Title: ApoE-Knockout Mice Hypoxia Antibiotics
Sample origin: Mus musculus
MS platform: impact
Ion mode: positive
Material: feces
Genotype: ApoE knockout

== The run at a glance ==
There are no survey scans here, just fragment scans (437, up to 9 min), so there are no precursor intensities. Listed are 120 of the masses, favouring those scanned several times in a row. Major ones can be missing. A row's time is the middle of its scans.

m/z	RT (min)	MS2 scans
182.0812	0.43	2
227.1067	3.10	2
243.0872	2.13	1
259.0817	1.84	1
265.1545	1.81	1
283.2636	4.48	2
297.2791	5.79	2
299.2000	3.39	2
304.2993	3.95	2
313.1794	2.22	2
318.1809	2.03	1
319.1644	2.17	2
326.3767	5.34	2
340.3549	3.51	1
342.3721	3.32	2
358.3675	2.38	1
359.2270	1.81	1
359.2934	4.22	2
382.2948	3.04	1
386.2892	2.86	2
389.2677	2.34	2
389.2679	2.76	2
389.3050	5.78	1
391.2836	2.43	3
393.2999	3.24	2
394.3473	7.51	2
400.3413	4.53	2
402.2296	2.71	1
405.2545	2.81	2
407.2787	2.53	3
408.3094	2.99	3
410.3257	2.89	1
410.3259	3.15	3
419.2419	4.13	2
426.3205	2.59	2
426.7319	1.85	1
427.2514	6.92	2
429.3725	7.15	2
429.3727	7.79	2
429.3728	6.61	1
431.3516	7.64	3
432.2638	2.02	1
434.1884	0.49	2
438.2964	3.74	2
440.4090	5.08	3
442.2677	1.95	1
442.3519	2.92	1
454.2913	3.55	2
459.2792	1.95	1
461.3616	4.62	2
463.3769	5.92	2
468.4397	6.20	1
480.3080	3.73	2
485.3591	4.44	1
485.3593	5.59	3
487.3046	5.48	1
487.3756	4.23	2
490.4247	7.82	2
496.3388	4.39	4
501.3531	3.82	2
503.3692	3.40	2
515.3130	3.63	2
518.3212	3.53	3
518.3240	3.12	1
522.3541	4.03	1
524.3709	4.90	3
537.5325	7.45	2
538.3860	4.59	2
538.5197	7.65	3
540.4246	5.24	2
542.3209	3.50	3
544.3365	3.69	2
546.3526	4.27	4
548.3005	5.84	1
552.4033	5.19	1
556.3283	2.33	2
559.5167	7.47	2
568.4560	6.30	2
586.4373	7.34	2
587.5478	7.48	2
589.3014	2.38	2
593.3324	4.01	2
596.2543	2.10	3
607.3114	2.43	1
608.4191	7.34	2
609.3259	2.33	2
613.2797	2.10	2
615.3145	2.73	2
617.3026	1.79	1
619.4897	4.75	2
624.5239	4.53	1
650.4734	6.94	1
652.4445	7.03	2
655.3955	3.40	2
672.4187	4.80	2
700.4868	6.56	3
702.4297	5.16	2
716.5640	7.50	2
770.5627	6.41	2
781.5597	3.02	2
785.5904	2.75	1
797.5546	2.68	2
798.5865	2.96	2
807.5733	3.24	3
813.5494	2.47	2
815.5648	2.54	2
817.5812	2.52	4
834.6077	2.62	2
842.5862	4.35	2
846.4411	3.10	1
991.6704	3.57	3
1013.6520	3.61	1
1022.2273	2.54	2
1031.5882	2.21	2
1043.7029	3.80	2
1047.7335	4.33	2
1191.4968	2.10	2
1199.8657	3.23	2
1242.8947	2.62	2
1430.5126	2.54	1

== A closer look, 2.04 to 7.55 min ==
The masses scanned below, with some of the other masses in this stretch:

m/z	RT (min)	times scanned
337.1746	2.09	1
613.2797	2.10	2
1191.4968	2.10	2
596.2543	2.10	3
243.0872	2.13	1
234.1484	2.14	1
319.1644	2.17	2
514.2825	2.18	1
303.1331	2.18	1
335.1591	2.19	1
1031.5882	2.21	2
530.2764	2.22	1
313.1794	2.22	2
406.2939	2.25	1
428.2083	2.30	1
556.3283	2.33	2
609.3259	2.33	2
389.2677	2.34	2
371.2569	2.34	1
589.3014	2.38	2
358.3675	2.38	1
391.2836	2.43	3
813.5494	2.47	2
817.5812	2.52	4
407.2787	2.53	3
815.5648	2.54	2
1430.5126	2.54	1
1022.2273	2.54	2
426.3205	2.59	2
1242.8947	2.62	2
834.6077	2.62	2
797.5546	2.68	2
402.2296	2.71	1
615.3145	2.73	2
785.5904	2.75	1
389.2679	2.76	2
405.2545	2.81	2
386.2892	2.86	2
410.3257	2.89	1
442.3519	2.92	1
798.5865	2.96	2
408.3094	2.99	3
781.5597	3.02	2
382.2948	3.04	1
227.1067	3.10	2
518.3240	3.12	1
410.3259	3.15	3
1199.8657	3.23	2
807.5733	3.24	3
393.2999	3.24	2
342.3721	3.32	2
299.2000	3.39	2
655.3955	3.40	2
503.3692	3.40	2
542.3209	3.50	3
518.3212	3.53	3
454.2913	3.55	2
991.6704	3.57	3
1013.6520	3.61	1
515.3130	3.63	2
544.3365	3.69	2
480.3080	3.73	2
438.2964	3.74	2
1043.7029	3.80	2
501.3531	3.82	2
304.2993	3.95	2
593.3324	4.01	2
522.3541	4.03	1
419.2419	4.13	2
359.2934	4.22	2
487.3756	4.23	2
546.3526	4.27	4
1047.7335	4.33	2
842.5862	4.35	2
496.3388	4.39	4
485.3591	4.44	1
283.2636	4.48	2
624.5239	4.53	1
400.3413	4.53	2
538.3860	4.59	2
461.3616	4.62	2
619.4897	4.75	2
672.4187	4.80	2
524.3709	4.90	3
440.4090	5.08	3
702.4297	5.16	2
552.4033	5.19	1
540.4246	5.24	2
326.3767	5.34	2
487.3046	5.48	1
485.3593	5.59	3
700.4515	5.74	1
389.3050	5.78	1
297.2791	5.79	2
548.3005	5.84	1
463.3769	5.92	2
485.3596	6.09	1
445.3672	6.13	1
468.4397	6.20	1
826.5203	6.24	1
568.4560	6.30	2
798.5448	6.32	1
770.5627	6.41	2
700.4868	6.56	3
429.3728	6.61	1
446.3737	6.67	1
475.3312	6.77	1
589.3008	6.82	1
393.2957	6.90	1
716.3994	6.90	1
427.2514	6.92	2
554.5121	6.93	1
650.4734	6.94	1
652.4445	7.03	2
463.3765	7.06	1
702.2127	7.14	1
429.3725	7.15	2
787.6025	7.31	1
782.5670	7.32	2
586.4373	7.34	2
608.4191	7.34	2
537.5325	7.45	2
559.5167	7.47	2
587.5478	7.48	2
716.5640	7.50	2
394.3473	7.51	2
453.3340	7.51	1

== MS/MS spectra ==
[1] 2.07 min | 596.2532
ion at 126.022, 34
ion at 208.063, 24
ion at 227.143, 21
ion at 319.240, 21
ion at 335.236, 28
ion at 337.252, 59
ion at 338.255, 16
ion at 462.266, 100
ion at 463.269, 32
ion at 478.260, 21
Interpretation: Tentatively 3-Sulfocholyltaurine, CC(CCC(=O)NCCS(=O)(=O)O)C1CCC2C3C(O)CC4CC(OS(=O)(=O)O)CCC4(C)C3CC(O)C12C or a related isomer (C26H45NO10S2, [M+H]+).
Structure candidates for C26H45NO10S2 [M+H]+, most likely first: 3-Sulfocholyltaurine, CC(CCC(=O)NCCS(=O)(=O)O)C1CCC2C3C(O)CC4CC(OS(=O)(=O)O)CCC4(C)C3CC(O)C12C 40%; CC(CCC(=O)NCCS(=O)(=O)O)C1CCC2C3C(OS(=O)(=O)O)CC4CC(O)CCC4(C)C3CC(O)C12C 13%; CC(CCC(=O)NCCS(=O)(=O)O)C1CCC2C3C(OS(=O)(=O)O)C(O)C4CC(O)CCC4(C)C3CCC12C 6%; not listed 41%
Fragment ions: 126.022 C2H8NO3S+; 208.063 C7H14NO4S+; 227.143 C16H19O+; 319.240 C24H31+; 335.236 C24H31O+; 337.252 C24H33O+

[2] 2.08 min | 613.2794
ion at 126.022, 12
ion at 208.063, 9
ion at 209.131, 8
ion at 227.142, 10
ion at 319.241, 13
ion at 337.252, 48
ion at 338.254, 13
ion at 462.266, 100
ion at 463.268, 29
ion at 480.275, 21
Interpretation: Appears at about the same time as scan 1, and the two masses fit one molecule, C26H45NO10S2, as [M+H]+ there and [M+NH4]+ here. Tentatively 3-Sulfocholyltaurine, CC(CCC(=O)NCCS(=O)(=O)O)C1CCC2C3C(O)CC4CC(OS(=O)(=O)O)CCC4(C)C3CC(O)C12C or a related isomer (C26H45NO10S2, [M+NH4]+). Likely class: Steroids and steroid derivatives.
Structure candidates for C26H45NO10S2 [M+NH4]+, most likely first: 3-Sulfocholyltaurine, CC(CCC(=O)NCCS(=O)(=O)O)C1CCC2C3C(O)CC4CC(OS(=O)(=O)O)CCC4(C)C3CC(O)C12C 28%; CC(CCC(=O)NCCS(=O)(=O)O)C1CCC2C3C(OS(=O)(=O)O)CC4CC(O)CCC4(C)C3CC(O)C12C 14%; CC(CCC(=O)NCCS(=O)(=O)O)C1CCC2C3C(O)CC4CC(O)CCC4(C)C3CC(OS(=O)(=O)O)C12C (in silico) 3%; not listed 55%
Fragment ions: 126.022 C2H8NO3S+; 208.063 C7H14NO4S+; 209.131 C8H21N2O2S+; 227.142 C16H19O+

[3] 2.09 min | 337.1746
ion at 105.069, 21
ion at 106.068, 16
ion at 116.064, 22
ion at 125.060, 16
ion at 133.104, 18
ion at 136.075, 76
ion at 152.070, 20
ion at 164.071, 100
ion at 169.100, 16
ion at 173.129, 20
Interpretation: Ion formula probably C17H25N2O5+. A better scan would help confirm this.

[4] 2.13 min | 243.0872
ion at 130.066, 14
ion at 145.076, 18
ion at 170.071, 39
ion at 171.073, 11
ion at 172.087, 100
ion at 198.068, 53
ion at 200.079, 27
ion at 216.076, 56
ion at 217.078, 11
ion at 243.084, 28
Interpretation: [M+H]+ of C12H10N4O2, probably lumichrome, Cc1cc2nc3[nH]c(=O)[nH]c(=O)c3nc2cc1C. A better scan would help confirm this.
Structure candidates for C12H10N4O2 [M+H]+, most likely first: lumichrome, Cc1cc2nc3[nH]c(=O)[nH]c(=O)c3nc2cc1C 83%; not listed 17%
Fragment ions: 145.076 C9H9N2+ loss of C3H2N2O2; 170.071 C10H8N3+ loss of C2H3NO2; 172.087 C10H10N3+ loss of C2HNO2; 216.076 C11H10N3O2+ loss of HCN

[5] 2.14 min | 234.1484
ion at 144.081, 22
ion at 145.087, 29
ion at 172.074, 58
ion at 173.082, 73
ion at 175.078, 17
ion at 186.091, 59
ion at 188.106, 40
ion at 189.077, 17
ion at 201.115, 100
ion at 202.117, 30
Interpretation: Ion formula C14H20NO2+; adduct and structure open. A better scan would help confirm this.
Structure candidates for C14H19NO2 [M+H]+, most likely first: 1-[2-[ethyl(prop-2-ynyl)amino]-6-methoxyphenyl]ethanol, C#CCN(CC)c1cccc(OC)c1C(C)O 14%; 6,8-dimethoxy-2,2,4-trimethyl-1H-quinoline, COc1cc(OC)c2c(c1)C(C)=CC(C)(C)N2 7%; 5-ethyl-7-(1-hydroxypropyl)-3-methyl-1,3-dihydroindol-2-one, CCc1cc(C(O)CC)c2c(c1)C(C)C(=O)N2 7%; 6,7-dimethoxy-1,3,3-trimethyl-3,4-dihydroisoquinoline, COc1cc2c(cc1OC)C(C)=NC(C)(C)C2 7%; not listed 65%
Fragment ions: 144.081 C10H10N+ loss of C4H10O2; 186.091 C12H12NO+; 188.106 C12H14NO+ loss of C2H6O; 201.115 C13H15NO+•

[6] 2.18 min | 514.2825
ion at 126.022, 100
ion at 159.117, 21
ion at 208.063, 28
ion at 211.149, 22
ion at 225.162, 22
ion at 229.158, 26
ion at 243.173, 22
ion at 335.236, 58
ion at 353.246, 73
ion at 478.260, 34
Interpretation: [M+H]+ of C26H43NO7S; best candidate, uncertain: 7-oxo-taurodeoxycholate, CC(CCC(=O)NCCS(=O)(=O)O)C1CCC2C3C(=O)CC4CC(O)CCC4(C)C3CC(O)C12C. Likely class: Steroids and steroid derivatives.
Structure candidates for C26H43NO7S [M+H]+, most likely first: 7-oxo-taurodeoxycholate, CC(CCC(=O)NCCS(=O)(=O)O)C1CCC2C3C(=O)CC4CC(O)CCC4(C)C3CC(O)C12C 66%; not listed 34%
Fragment ions: 126.022 C2H8NO3S+; 159.117 C12H15+; 208.063 C7H14NO4S+; 211.149 C16H19+; 225.162 C17H21+; 229.158 C16H21O+; 243.173 C17H23O+; 335.236 C24H31O+; 353.246 C24H33O2+; 478.260 C26H40NO5S+ loss of 2 H2O

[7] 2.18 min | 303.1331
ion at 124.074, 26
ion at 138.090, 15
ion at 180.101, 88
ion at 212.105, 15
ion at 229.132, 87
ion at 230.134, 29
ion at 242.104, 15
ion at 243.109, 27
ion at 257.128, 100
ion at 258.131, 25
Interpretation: Ion formula probably C16H19N2O4+. A better scan would help confirm this.
Structure candidates for C16H18N2O4 [M+H]+, most likely first: COC(=O)C(Cc1ccccc1)NC(=O)NCc1ccco1 17%; not listed 83%
Fragment ions: 180.101 C10H14NO2+; 212.105 C11H16O4+•; 229.132 C14H17N2O+ loss of C2H2O3; 242.104 C14H14N2O2+•; 257.128 C15H17N2O2+ loss of CH2O2

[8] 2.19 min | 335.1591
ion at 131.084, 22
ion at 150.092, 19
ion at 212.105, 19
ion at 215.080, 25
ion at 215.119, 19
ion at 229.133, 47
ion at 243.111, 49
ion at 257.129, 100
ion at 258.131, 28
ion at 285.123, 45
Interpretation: Ion formula probably C20H24NaO3+. Another ion of the same compound would help confirm this. Some main peaks are unassigned, so the spectrum may be mixed.

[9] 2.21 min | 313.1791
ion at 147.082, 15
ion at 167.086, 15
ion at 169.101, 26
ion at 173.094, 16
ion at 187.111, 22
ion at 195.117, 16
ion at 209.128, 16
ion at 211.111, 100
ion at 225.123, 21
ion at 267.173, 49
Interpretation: Likely formula C20H24O3 ([M+H]+, ion C20H25O3+).
Structure candidates for C20H24O3 [M+H]+, most likely first: CCc1c(C)ccc2c1C(=O)CC1C3(C)CCCC21COC3=O 26%; C=C(C)c1ccc2c(c1)C(=O)CC1C(C)(C(=O)O)CCCC21C (in silico) 8%; CCc1c(C)ccc2c1C(=O)CC1C3(C)CCCC21OCC3=O 4%; not listed 62%
Fragment ions: 169.101 C13H13+; 187.111 C13H15O+; 195.117 C15H15+; 211.111 C15H15O+; 267.173 C19H23O+ loss of CH2O2

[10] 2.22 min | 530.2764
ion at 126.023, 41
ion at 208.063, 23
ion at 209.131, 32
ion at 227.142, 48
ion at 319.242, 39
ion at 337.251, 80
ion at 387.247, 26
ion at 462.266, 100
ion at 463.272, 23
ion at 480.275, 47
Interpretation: Ion formula probably C26H44NO8S+. Another ion of the same compound would help confirm this.
Fragment ions: 126.023 C2H8NO3S+; 208.063 C7H14NO4S+; 227.142 C16H19O+; 319.242 C24H31+; 337.251 C24H33O+; 463.272 C23H43O7S+ loss of C3HNO

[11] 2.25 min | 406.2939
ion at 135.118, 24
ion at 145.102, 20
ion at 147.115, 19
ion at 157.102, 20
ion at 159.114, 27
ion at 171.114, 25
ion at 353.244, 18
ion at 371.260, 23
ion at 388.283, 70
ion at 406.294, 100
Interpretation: Ion formula C24H40NO4+; adduct and structure open.

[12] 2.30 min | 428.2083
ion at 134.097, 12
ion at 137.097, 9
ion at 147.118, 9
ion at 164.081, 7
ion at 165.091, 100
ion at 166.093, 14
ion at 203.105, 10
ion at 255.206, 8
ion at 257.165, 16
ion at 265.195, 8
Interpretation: Ion formula probably C21H34NO6S+. A better scan would help confirm this.
Fragment ions: 165.091 C10H13O2+; 265.195 C20H25+

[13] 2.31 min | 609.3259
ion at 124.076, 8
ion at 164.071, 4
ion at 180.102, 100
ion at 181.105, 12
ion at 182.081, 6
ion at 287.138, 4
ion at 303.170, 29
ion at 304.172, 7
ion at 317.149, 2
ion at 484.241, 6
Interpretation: Likely formula C33H44N4O7 ([M+H]+, ion C33H45N4O7+). Likely class: Tetrapyrroles and derivatives.
Fragment ions: 124.076 C7H10NO+; 164.071 C9H10NO2+; 180.102 C10H14NO2+; 182.081 C9H12NO3+; 287.138 C16H19N2O3+; 303.170 C17H23N2O3+; 484.241 C26H34N3O6+

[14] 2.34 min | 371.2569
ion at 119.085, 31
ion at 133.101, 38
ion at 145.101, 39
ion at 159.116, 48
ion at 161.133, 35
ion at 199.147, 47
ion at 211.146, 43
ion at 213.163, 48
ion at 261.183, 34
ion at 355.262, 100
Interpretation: Ion formula C24H35O3+; adduct and structure open. Likely class: Steroids and steroid derivatives.
Fragment ions: 119.085 C9H11+; 133.101 C10H13+; 145.101 C11H13+; 159.116 C12H15+; 199.147 C15H19+; 213.163 C16H21+; 261.183 C17H25O2+

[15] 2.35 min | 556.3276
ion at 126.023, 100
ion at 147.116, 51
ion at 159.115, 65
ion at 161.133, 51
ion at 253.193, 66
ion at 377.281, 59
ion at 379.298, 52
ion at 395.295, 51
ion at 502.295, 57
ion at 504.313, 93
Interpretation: Ion formula probably C29H50NO7S+. Likely class: Steroids and steroid derivatives.
Fragment ions: 147.116 C11H15+; 161.133 C12H17+; 379.298 C27H39O+

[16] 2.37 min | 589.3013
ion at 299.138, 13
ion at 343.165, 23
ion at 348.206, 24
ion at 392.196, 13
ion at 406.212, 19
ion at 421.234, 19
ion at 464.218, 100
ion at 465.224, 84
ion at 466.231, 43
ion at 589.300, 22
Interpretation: Likely formula C33H40N4O6 ([M+H]+, ion C33H41N4O6+). Likely class: Tetrapyrroles and derivatives.
Structure candidates for C33H40N4O6 [M+H]+, most likely first: CC=C1C(=CC2=NC(=Cc3[nH]c(CC4NC(=O)C(CC)=C4C)c(C)c3CCC(=O)O)C(CCC(=O)O)=C2C)NC(=O)C1C (in silico) 13%; not listed 87%
Fragment ions: 299.138 C17H19N2O3+; 343.165 C19H23N2O4+; 348.206 C22H26N3O+; 392.196 C23H26N3O3+; 406.212 C24H28N3O3+; 464.218 C26H30N3O5+; 466.231 C26H32N3O5+; 589.300 precursor

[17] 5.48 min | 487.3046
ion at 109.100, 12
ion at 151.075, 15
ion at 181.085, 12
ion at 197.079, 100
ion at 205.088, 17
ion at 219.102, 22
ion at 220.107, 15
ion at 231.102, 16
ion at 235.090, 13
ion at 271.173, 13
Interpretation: Ion formula C29H43O6+; adduct and structure open. A better scan would help confirm this.

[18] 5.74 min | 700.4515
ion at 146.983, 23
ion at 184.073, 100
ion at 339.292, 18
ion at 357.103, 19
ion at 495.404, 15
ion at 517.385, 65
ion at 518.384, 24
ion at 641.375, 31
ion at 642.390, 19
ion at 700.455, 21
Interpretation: Ion formula C35H68NNaO9P+; adduct and structure open. Likely class: Glycerophospholipids. A better scan would help confirm this.
Fragment ions: 146.983 C4H4O4P+; 339.292 C24H37N+•; 495.404 C30H55O5+; 517.385 C30H54NaO5+; 641.375 C32H59NaO9P+ loss of C3H9N; 700.455 precursor

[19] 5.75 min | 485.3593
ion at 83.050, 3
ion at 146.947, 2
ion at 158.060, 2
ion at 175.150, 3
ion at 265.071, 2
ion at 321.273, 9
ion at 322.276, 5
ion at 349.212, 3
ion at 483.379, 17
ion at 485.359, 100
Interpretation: Ion formula probably C29H50NaO4+. Another ion of the same compound would help confirm this.

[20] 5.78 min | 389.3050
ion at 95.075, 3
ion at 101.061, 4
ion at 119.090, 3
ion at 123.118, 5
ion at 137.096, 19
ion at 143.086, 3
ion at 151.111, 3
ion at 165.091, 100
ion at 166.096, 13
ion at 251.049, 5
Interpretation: Likely formula C25H40O3 ([M+H]+, ion C25H41O3+). A better scan would help confirm this.
Structure candidates for C25H40O3 [M+H]+, most likely first: CC(=O)C(C)CCCC(C)CCCC1(C)CCc2c(C)c(O)c(C)c(C)c2O1 36%; CCCCCCCCCCC1(C)CCc2c(C)c(OC(C)=O)c(C)c(C)c2O1 4%; not listed 60%
Fragment ions: 137.096 C9H13O+; 165.091 C10H13O2+

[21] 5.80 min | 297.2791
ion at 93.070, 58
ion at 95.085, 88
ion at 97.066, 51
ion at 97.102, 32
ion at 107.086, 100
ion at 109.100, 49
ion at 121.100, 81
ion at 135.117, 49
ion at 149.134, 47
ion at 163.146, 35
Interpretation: A weak lead: FA 18:1 methyl ester, C19H36O2, [M+H]+.
Fragment ions: 93.070 C7H9+; 95.085 C7H11+; 107.086 C8H11+; 109.100 C8H13+; 121.100 C9H13+; 135.117 C10H15+

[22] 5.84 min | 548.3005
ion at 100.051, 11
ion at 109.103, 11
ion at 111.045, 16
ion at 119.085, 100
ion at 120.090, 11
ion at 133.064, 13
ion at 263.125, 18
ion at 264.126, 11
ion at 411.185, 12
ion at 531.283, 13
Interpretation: Ion formula probably C34H38N5O2+.
Fragment ions: 100.051 C3H6N3O+; 119.085 C9H11+; 133.064 C9H9O+; 264.126 C17H16N2O+•

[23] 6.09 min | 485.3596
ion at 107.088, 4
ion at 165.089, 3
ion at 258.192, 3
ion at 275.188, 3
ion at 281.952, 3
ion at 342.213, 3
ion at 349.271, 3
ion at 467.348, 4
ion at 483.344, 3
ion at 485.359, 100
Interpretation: Ion formula probably C29H50NaO4+. Another ion of the same compound would help confirm this.

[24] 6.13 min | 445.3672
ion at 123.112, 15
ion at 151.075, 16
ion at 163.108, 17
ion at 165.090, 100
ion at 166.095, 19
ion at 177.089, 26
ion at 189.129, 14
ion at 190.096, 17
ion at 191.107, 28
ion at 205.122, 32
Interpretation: Ion formula probably C29H49O3+.
Fragment ions: 151.075 C9H11O2+; 165.090 C10H13O2+; 191.107 C12H15O2+; 205.122 C13H17O2+

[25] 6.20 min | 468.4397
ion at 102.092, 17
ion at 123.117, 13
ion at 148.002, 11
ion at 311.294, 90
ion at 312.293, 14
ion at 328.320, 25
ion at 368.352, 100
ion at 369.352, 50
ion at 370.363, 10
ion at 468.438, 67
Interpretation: Tentatively CCCCCCCCCCCCCCCCCC(=O)OCCN1C(C)(C)CC(O)CC1(C)C or a related isomer (C29H57NO3, [M+H]+). Likely class: Fatty Acyls.
Structure candidates for C29H57NO3 [M+H]+, most likely first: CCCCCCCCCCCCCCCCCC(=O)OCCN1C(C)(C)CC(O)CC1(C)C 36%; not listed 64%
Fragment ions: 102.092 C5H12NO+; 123.117 C9H15+; 311.294 C20H39O2+; 328.320 C20H42NO2+; 368.352 C23H46NO2+; 369.352 C27H45+; 468.438 precursor

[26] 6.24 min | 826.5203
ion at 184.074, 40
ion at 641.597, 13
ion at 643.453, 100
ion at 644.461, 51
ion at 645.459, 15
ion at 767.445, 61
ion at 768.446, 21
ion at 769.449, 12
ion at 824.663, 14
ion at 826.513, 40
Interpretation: Ion formula probably C42H78NNaO11P+.
Fragment ions: 767.445 C39H69NaO11P+ loss of C3H9N; 826.513 precursor

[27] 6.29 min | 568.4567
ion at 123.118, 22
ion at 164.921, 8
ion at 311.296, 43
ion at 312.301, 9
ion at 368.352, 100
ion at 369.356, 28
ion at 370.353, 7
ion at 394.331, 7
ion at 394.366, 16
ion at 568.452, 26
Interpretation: Ion formula probably C33H62NO6+. A better scan would help confirm this.
Fragment ions: 368.352 C23H46NO2+; 394.331 C24H44NO3+; 394.366 C25H48NO2+; 568.452 precursor

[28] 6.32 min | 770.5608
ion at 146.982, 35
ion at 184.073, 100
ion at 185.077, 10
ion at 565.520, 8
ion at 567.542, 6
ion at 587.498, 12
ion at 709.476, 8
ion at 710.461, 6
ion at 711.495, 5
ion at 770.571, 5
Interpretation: Ion formula probably C41H82NNaO8P+. A better scan would help confirm this.
Fragment ions: 146.982 C2H5NaO4P+; 587.498 C36H68NaO4+; 711.495 C38H73NaO8P+ loss of C3H9N

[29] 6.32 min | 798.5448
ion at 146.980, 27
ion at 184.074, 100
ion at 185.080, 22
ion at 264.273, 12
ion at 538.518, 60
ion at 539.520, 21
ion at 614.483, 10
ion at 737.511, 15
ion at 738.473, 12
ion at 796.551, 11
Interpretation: Probably PI-Cer 34:0;O3, C40H80NO12P, as [M+H]+. A better scan would help confirm this.
Fragment ions: 146.980 C3HNO6+•; 184.074 C5H15NO4P+; 538.518 C34H68NO3+; 614.483 C39H67O3P+•

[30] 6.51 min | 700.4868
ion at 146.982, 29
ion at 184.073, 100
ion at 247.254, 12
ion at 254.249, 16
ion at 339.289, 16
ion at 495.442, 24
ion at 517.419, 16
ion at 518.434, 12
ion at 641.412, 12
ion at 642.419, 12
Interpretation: Ion formula probably C36H72NNaO8P+.
Fragment ions: 146.982 C2H5NaO4P+; 339.289 C21H39O3+; 517.419 C31H58NaO4+; 641.412 C33H63NaO8P+ loss of C3H9N

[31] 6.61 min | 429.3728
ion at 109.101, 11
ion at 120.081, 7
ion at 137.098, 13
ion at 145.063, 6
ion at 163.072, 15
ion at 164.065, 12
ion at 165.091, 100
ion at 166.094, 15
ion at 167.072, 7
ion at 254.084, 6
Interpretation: Ion formula C29H49O2+; adduct and structure open. A better scan would help confirm this.
Fragment ions: 109.101 C8H13+; 165.091 C10H13O2+

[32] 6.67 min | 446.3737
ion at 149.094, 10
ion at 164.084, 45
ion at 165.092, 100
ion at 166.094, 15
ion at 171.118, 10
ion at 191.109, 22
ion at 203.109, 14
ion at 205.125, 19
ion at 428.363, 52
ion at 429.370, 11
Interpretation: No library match. Formula candidates: C25H53NO3P+ 0.28. Neutral losses: H2O to 428.363. Fragments with one fitting formula: 165.092 C10H13O2+.

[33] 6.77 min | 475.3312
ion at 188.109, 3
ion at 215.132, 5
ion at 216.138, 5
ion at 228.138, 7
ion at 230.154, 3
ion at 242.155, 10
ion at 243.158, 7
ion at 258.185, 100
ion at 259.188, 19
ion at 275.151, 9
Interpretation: Ion formula probably C31H43N2O2+. A better scan would help confirm this.
Fragment ions: 216.138 C14H18NO+; 228.138 C15H18NO+; 258.185 C17H24NO+

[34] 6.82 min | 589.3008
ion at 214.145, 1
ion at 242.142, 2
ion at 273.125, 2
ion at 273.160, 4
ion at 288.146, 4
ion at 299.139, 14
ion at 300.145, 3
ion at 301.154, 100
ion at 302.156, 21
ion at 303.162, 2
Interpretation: Likely formula C33H40N4O6 ([M+H]+, ion C33H41N4O6+). Likely class: Tetrapyrroles and derivatives.
Structure candidates for C33H40N4O6 [M+H]+, most likely first: CCC1=C(C)C(=Cc2[nH]c(Cc3[nH]c(C=C4NC(=O)C(CC)=C4C)c(C)c3CCC(=O)O)c(CCC(=O)O)c2C)NC1=O 25%; CCC1=C(C)C(=Cc2[nH]c(Cc3[nH]c(C=C4NC(=O)C(C)=C4CC)c(C)c3CCC(=O)O)c(CCC(=O)O)c2C)NC1=O 20%; CCC1=C(C)C(=O)N=C1Cc1[nH]c(Cc2[nH]c(CC3=NC(=O)C(C)=C3CC)c(C)c2CCC(=O)O)c(CCC(=O)O)c1C 6%; CCC1=C(C)C(=O)NC1=Cc1[nH]c(Cc2[nH]c(CC3=NC(=O)C(C)=C3CC)c(CCC(=O)O)c2C)c(C)c1CCC(=O)O 4%; not listed 45%
Fragment ions: 299.139 C17H19N2O3+; 301.154 C17H21N2O3+

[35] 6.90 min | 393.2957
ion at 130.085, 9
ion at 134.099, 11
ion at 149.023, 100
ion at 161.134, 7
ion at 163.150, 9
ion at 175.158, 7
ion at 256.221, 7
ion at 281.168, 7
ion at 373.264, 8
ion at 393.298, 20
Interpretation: Ion formula C22H42NaO4+; adduct and structure open. A better scan would help confirm this.

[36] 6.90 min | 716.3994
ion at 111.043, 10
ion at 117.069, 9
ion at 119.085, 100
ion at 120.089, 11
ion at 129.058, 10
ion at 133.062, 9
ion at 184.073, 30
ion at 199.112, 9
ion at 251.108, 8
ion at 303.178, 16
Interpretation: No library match. No confident formula. Fragments with one fitting formula: 119.085 C9H11+, 117.069 C9H9+.

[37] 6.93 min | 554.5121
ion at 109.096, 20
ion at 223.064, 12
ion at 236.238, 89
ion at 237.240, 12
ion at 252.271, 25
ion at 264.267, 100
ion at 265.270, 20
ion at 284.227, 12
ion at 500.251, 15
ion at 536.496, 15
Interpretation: A weak lead: Cer 34:1;O3, C34H67NO4, [M+H]+.

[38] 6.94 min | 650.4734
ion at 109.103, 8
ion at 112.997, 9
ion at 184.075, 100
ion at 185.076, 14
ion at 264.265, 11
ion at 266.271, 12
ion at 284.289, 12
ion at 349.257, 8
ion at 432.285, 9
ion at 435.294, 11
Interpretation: Probably PC 26:0, C34H68NO8P, as [M+H]+.
Fragment ions: 184.075 C12H10NO+; 432.285 C22H43NO5P+

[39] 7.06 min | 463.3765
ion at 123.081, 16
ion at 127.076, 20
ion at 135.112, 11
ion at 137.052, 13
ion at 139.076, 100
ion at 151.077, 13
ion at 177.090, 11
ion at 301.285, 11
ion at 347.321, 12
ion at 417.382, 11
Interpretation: Ion formula probably C29H51O4+.
Fragment ions: 123.081 C8H11O+; 127.076 C7H11O2+; 139.076 C8H11O2+

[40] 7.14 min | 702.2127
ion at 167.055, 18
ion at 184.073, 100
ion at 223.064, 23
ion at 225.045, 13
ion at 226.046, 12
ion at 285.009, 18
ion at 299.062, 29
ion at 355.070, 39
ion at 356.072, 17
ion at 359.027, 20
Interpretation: Reads as siloxane background ion.

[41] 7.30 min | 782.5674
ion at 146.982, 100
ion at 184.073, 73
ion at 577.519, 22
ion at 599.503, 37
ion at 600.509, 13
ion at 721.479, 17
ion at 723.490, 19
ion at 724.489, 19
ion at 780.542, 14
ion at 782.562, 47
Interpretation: Ion formula probably C44H81NO8P+. Likely class: Glycerophospholipids.
Fragment ions: 184.073 C5H15NO4P+; 577.519 C37H69O4+; 599.503 C39H67O4+; 723.490 C41H72O8P+ loss of C3H9N; 724.489 C40H71NO8P+ loss of C4H10; 782.562 precursor

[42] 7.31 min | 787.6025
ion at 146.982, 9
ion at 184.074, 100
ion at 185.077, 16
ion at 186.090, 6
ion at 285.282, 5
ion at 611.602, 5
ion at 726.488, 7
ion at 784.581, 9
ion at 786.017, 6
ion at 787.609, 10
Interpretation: Ion formula probably C44H85NO8P+. The selected precursor is its M+1 isotope peak.

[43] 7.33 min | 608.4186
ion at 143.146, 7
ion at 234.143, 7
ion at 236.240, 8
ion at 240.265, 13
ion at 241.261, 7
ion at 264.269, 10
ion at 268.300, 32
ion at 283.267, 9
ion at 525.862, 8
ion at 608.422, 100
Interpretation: Ion formula probably C36H60NNaO3P+. Another ion of the same compound would help confirm this.

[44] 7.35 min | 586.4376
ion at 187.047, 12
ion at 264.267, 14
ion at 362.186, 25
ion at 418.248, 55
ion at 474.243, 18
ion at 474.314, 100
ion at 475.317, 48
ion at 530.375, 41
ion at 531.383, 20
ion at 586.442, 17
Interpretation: Likely formula C36H60NO3P ([M+H]+, ion C36H61NO3P+). Likely class: Benzene and substituted derivatives. A better scan would help confirm this.
Structure candidates for C36H60NO3P [M+H]+, most likely first: CCCCN(CCCC)P(=O)(Oc1ccc(C(C)(C)C)cc1C(C)(C)C)Oc1ccc(C(C)(C)C)cc1C(C)(C)C (in silico) 9%; CC(C)(C)c1cc(C(C)(C)C)c(OP(N)(=O)Oc2c(C(C)(C)C)cc(C(C)(C)C)cc2C(C)(C)C)c(C(C)(C)C)c1 (in silico) 3%; not listed 88%
Fragment ions: 264.267 C18H34N+; 362.186 C20H29NO3P+; 418.248 C24H37NO3P+; 474.314 C28H45NO3P+; 530.375 C32H53NO3P+ loss of C4H8; 531.383 C32H54NO3P+•; 586.442 precursor

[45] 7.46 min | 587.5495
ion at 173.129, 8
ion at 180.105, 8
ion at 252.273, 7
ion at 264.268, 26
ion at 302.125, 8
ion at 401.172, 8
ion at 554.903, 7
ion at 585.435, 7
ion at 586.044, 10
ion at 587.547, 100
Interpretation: Ion formula probably C38H71N2O2+.

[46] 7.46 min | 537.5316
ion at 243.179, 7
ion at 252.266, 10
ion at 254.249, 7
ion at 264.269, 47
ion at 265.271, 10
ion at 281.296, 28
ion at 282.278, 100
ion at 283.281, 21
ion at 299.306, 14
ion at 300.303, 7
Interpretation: Tentatively N-[2-(hexadecanoylamino)ethyl]hexadecanamide, CCCCCCCCCCCCCCCC(=O)NCCNC(=O)CCCCCCCCCCCCCCC or a related isomer (C34H68N2O2, [M+H]+). A better scan would help confirm this.
Fragment ions: 264.269 C18H34N+; 281.296 C18H37N2+; 282.278 C18H36NO+; 299.306 C18H39N2O+

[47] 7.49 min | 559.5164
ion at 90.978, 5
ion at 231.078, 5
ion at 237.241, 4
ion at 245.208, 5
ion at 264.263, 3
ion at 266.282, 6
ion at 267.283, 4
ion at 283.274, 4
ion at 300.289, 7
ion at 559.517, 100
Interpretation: Elutes with scan 46, and together they fit one molecule, C34H68N2O2, as [M+H]+ there and [M+Na]+ here. So this ion is probably C34H68N2NaO2+.

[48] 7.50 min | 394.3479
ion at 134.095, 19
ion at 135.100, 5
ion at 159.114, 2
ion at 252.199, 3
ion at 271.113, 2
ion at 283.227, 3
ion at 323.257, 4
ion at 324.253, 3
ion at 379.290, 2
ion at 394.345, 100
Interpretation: Ion formula C28H44N+; adduct and structure open. A better scan would help confirm this.

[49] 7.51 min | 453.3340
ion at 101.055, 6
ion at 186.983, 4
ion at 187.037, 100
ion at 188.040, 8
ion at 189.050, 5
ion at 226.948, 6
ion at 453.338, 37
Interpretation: Ion formula probably C28H46NaO3+. Another ion of the same compound would help confirm this.

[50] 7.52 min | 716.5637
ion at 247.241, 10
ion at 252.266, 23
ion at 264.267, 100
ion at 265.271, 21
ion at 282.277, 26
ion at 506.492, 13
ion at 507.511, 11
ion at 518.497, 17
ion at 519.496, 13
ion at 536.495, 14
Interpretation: Probably HexCer 34:1;O3, C40H77NO9, as [M+H]+.
Fragment ions: 247.241 C18H31+; 264.267 C18H34N+; 282.277 C18H36NO+; 506.492 C33H64NO2+; 507.511 C34H67O2+; 536.495 C38H64O+•

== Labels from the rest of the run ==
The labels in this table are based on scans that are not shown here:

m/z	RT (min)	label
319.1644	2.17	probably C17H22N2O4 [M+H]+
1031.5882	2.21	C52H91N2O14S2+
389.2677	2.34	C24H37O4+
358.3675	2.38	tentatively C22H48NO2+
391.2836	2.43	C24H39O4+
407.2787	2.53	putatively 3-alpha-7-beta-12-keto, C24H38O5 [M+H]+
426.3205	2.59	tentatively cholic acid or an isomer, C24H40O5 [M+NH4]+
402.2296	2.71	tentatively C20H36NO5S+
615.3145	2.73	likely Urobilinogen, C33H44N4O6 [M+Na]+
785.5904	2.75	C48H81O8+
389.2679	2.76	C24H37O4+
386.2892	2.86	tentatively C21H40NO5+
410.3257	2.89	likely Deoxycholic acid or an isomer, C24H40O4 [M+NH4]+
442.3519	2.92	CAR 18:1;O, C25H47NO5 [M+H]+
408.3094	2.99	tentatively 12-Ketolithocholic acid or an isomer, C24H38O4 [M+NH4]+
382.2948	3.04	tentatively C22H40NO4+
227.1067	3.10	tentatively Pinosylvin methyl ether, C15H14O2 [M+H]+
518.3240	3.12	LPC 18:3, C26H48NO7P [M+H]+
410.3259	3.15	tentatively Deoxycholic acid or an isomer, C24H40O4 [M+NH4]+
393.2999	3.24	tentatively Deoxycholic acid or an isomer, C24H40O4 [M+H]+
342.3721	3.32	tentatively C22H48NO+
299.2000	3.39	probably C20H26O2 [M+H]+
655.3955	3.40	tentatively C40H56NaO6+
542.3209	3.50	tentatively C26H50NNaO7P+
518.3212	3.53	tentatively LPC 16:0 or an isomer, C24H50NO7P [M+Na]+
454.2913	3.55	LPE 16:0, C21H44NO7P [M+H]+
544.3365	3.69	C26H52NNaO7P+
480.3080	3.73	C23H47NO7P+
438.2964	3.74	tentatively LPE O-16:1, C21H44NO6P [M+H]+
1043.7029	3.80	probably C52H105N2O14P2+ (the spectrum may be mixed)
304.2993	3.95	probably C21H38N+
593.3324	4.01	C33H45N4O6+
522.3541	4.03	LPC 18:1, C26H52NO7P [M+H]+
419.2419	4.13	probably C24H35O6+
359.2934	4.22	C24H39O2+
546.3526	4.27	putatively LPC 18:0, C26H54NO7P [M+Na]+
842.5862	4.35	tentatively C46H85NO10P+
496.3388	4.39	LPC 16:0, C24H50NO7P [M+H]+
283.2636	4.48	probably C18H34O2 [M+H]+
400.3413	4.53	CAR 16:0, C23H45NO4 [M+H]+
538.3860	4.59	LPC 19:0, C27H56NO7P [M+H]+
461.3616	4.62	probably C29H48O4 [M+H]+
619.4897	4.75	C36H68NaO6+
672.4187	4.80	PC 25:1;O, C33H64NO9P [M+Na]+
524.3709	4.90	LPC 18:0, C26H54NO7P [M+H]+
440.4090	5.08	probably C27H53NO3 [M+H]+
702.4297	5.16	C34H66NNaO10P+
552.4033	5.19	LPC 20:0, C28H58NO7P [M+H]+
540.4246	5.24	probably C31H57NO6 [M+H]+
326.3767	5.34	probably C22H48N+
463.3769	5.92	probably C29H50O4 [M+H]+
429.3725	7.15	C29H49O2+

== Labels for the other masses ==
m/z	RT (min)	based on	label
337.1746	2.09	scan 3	tentatively C17H25N2O5+
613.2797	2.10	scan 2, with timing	probably [M+NH4]+ of the molecule that gives 596.2543 (tentatively 3-Sulfocholyltaurine or an isomer)
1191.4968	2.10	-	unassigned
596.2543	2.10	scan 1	tentatively 3-Sulfocholyltaurine or an isomer, C26H45NO10S2 [M+H]+
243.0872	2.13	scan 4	likely lumichrome, C12H10N4O2 [M+H]+
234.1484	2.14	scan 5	probably C14H20NO2+
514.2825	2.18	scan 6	tentatively 7-oxo-taurodeoxycholate, C26H43NO7S [M+H]+
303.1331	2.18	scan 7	tentatively C16H19N2O4+
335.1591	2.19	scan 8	tentatively C20H24NaO3+ (the spectrum may be mixed)
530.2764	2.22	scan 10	tentatively C26H44NO8S+
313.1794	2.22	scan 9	probably C20H24O3 [M+H]+
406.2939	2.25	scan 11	probably C24H40NO4+
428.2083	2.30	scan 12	tentatively C21H34NO6S+
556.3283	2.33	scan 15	tentatively C29H50NO7S+
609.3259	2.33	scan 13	probably C33H44N4O7 [M+H]+
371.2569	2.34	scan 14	C24H35O3+
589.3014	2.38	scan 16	probably C33H40N4O6 [M+H]+
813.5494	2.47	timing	probably [2M+H]+ of the molecule that gives 407.2787 (putatively 3-alpha-7-beta-12-keto)
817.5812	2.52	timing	probably [2M+H]+ of the molecule that gives 426.3205 (tentatively cholic acid or an isomer)
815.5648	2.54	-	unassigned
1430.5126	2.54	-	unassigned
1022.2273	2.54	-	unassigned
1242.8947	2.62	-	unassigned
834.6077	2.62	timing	probably [2M+NH4]+ of the molecule that gives 426.3205 (tentatively cholic acid or an isomer)
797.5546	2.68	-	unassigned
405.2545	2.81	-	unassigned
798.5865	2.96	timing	probably [2M+NH4]+ of the molecule that gives 408.3094 (tentatively 12-Ketolithocholic acid or an isomer)
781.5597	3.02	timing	probably [2M+H]+ of the molecule that gives 408.3094 (tentatively 12-Ketolithocholic acid or an isomer)
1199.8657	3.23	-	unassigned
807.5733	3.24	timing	probably [2M+Na]+ of the molecule that gives 393.2999 (tentatively Deoxycholic acid or an isomer)
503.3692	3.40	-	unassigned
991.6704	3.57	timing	probably [2M+H]+ of the molecule that gives 518.3212 (tentatively LPC 16:0 or an isomer)
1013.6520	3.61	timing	probably [2M+Na]+ of the molecule that gives 518.3212 (tentatively LPC 16:0 or an isomer)
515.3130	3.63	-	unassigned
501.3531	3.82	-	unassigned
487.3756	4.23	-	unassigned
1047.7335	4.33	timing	probably [2M+H]+ of the molecule that gives 546.3526 (putatively LPC 18:0)
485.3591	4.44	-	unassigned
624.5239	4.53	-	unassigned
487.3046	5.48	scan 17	probably C29H43O6+
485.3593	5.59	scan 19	tentatively C29H50NaO4+
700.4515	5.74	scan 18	probably C35H68NNaO9P+
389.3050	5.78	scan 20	probably C25H40O3 [M+H]+
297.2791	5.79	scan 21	tentatively FA 18:1 methyl ester, C19H36O2 [M+H]+
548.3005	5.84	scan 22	tentatively C34H38N5O2+
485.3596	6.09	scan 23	tentatively C29H50NaO4+
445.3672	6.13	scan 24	tentatively C29H49O3+
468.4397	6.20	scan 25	tentatively CCCCCCCCCCCCCCCCCC(=O)OCCN1C(C)(C)CC(O)CC1(C)C or an isomer, C29H57NO3 [M+H]+, usually a lab contaminant
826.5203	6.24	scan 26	tentatively C42H78NNaO11P+
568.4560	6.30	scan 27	tentatively C33H62NO6+
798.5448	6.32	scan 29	likely PI-Cer 34:0;O3, C40H80NO12P [M+H]+
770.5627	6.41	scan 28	tentatively C41H82NNaO8P+
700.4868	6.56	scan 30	tentatively C36H72NNaO8P+
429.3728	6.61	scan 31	probably C29H49O2+
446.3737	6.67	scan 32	unassigned
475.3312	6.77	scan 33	tentatively C31H43N2O2+
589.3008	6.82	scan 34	probably C33H40N4O6 [M+H]+
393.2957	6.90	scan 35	probably C22H42NaO4+
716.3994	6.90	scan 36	unassigned
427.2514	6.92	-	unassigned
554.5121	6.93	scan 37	tentatively Cer 34:1;O3, C34H67NO4 [M+H]+
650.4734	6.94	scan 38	likely PC 26:0, C34H68NO8P [M+H]+
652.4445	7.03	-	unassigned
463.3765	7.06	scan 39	tentatively C29H51O4+
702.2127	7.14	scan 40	probably a siloxane background ion
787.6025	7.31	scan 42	perhaps an isotope peak of C44H85NO8P+
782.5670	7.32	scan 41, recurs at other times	tentatively C44H81NO8P+ (perhaps background, or a peak's tail)
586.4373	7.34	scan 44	probably C36H60NO3P [M+H]+
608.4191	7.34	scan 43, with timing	probably [M+Na]+ of the molecule that gives 586.4373 (C36H60NO3P)
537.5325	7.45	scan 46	tentatively N-[2-(hexadecanoylamino)ethyl]hexadecanamide or an isomer, C34H68N2O2 [M+H]+, usually a lab contaminant
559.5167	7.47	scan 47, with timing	probably [M+Na]+ of the molecule that gives 537.5325 (tentatively N-[2-(hexadecanoylamino)ethyl]hexadecanamide or an isomer), usually a lab contaminant
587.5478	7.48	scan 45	tentatively C38H71N2O2+
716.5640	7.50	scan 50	likely HexCer 34:1;O3, C40H77NO9 [M+H]+
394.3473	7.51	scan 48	probably C28H44N+
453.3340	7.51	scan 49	tentatively C28H46NaO3+

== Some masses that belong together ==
- At 2.10 min, 2 masses probably come from one molecule, tentatively 3-Sulfocholyltaurine or an isomer (C26H45NO10S2): 596.2543 [M+H]+ and 613.2797 [M+NH4]+.
- At 2.53 min, 2 masses probably come from one molecule, putatively 3-alpha-7-beta-12-keto (C24H38O5): 407.2787 [M+H]+ and 813.5494 [2M+H]+.
- At 2.59 min, 3 masses probably come from one molecule, tentatively cholic acid or an isomer (C24H40O5): 426.3205 [M+NH4]+, 817.5812 [2M+H]+ and 834.6077 [2M+NH4]+.
- At 2.99 min, 3 masses probably come from one molecule, tentatively 12-Ketolithocholic acid or an isomer (C24H38O4): 408.3094 [M+NH4]+, 781.5597 [2M+H]+ and 798.5865 [2M+NH4]+.
- At 3.24 min, 2 masses probably come from one molecule, tentatively Deoxycholic acid or an isomer (C24H40O4): 393.2999 [M+H]+ and 807.5733 [2M+Na]+.
- At 3.53 min, 3 masses probably come from one molecule, tentatively LPC 16:0 or an isomer (C24H50NO7P): 518.3212 [M+Na]+, 991.6704 [2M+H]+ and 1013.6520 [2M+Na]+.
- At 4.27 min, 2 masses probably come from one molecule, putatively LPC 18:0 (C26H54NO7P): 546.3526 [M+Na]+ and 1047.7335 [2M+H]+.
- At 7.34 min, 2 masses probably come from one molecule, C36H60NO3P: 586.4373 [M+H]+ and 608.4191 [M+Na]+.
- At 7.45 min, 2 masses probably come from one molecule, tentatively N-[2-(hexadecanoylamino)ethyl]hexadecanamide or an isomer (C34H68N2O2), usually a lab contaminant: 537.5325 [M+H]+ and 559.5167 [M+Na]+.